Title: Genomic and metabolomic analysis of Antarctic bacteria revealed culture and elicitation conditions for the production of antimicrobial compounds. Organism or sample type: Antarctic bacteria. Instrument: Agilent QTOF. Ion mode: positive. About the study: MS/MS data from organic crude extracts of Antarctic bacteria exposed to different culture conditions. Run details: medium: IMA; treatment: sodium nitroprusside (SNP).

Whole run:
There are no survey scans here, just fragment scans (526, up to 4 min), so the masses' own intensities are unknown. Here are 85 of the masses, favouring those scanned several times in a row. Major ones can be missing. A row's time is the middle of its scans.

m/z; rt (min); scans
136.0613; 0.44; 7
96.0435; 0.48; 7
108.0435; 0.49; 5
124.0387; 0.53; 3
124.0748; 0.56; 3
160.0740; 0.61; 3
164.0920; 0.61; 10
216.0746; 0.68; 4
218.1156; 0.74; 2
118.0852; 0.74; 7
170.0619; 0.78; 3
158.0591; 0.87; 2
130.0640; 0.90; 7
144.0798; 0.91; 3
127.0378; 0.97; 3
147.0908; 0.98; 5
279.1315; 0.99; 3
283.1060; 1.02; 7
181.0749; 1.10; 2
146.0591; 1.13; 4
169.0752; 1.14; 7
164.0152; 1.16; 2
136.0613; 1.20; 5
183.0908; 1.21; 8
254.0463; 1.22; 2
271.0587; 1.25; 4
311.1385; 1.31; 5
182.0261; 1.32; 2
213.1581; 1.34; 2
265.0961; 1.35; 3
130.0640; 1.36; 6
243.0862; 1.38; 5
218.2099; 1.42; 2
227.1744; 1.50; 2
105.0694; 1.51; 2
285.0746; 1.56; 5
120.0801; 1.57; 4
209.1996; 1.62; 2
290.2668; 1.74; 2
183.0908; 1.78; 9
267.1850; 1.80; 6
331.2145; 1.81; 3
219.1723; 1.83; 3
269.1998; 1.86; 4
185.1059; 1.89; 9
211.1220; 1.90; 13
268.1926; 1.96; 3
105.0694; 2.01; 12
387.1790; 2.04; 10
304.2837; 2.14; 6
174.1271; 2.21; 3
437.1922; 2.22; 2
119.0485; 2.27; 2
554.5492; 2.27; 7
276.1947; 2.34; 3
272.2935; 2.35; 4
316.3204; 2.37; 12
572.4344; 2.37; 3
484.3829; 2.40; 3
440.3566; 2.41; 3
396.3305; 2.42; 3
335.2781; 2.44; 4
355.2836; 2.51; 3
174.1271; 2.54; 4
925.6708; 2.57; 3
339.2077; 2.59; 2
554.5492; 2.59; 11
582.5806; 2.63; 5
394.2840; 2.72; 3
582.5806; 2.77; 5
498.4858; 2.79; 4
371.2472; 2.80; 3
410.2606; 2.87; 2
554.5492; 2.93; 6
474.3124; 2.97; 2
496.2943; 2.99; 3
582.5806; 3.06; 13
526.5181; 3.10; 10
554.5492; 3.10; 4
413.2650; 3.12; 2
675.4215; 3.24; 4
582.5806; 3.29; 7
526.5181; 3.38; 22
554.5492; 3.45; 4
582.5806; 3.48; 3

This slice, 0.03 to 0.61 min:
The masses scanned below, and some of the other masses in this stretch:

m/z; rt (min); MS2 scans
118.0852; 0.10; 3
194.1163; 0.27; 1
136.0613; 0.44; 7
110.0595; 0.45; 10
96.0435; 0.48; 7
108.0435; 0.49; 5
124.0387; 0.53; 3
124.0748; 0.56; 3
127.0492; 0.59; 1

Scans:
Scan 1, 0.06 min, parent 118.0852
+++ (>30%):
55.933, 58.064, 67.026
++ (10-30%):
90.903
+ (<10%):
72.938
Ion formula probably C5H12NO2+. Much of the strong signal is not assigned to this ion.

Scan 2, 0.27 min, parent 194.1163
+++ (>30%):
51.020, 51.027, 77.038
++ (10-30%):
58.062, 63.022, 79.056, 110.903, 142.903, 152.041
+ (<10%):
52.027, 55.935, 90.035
The ion is C11H16NO2+. A better scan would help confirm this.

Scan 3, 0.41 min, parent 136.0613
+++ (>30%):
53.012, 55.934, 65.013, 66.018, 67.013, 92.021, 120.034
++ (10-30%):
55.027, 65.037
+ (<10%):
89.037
The ion is C5H6N5+. Much of the strong signal is not assigned to this ion.

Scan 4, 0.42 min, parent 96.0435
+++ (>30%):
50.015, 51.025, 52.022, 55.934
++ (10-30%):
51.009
Ion formula probably C5H6NO+. Much of the strong signal is not assigned to this ion.

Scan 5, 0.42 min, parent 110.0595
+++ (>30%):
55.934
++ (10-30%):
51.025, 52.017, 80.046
Ion C6H8NO+, likely [M+H]+ of C6H7NO; structure open. Much of the strong signal is not assigned to this ion.

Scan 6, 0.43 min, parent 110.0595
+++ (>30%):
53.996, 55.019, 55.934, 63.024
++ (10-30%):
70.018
Ion formula probably C6H8NO+. Much of the strong signal is not assigned to this ion.

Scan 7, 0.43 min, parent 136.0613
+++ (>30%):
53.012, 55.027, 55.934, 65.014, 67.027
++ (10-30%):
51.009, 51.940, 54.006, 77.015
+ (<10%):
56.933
The ion is C5H6N5+. A better scan would help confirm this.
Peak formulas, by exact mass: 67.027: C3H3N2+ (C2H3N3 lost); 65.014: C3HN2+ (C2H5N3 lost); 53.012: C2HN2+ (C3H5N3 lost)

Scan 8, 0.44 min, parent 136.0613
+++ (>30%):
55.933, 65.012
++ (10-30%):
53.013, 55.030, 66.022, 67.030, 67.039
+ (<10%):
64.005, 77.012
The ion is C5H6N5+.
Peak formulas, by exact mass: 67.030: C3H3N2+ (C2H3N3 lost); 65.012: C3HN2+ (C2H5N3 lost); 55.030: C2H3N2+ (C3H3N3 lost); 53.013: C2HN2+ (C3H5N3 lost)

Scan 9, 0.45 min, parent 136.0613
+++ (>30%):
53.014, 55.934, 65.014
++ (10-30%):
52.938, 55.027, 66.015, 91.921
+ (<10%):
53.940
The ion is C5H6N5+. A better scan would help confirm this.
Peak formulas, by exact mass: 65.014: C3HN2+ (C2H5N3 lost); 53.014: C2HN2+ (C3H5N3 lost)

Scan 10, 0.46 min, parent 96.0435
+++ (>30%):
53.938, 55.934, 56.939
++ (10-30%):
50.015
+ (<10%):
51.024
Reads as inorganic or metal-containing ion.

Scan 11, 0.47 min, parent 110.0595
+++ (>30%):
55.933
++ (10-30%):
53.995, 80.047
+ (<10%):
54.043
Ion formula probably C6H8NO+. Much of the strong signal is not assigned to this ion.

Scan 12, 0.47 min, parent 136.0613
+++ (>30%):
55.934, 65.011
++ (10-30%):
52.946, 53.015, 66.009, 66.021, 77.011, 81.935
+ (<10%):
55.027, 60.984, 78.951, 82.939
Ion formula probably C5H6N5+. Much of the strong signal is not assigned to this ion.

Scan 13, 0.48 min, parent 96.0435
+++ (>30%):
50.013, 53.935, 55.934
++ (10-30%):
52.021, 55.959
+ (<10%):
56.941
Ion formula probably C5H6NO+. Much of the strong signal is not assigned to this ion.

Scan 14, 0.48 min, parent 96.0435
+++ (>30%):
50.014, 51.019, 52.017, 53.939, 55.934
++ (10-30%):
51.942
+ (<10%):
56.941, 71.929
Ion formula probably C5H6NO+. Much of the strong signal is not assigned to this ion.

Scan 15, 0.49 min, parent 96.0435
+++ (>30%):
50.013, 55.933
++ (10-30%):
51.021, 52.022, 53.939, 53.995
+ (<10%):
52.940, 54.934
The ion is C5H6NO+. A better scan would help confirm this. Much of the strong signal is not assigned to this ion.

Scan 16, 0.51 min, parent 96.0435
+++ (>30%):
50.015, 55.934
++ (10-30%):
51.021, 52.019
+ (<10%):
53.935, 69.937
Ion formula probably C5H6NO+. Much of the strong signal is not assigned to this ion.

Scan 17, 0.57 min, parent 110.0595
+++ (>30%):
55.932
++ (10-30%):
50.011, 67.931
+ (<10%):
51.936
Ion formula probably C6H8NO+. Much of the strong signal is not assigned to this ion.

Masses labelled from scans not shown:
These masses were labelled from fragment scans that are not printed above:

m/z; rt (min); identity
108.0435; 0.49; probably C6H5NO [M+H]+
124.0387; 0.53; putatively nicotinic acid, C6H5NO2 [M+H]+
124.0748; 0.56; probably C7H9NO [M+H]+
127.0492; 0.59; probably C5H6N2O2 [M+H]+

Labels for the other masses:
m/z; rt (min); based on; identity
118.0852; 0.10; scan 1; tentatively C5H12NO2+ (the spectrum may be mixed)
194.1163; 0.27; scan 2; probably C11H16NO2+
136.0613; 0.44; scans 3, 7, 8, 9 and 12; probably C5H6N5+ (the spectrum may be mixed)
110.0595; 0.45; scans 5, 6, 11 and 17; probably C6H7NO [M+H]+ (the spectrum may be mixed)
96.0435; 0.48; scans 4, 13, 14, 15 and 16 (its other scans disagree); tentatively C5H6NO+ (the spectrum may be mixed)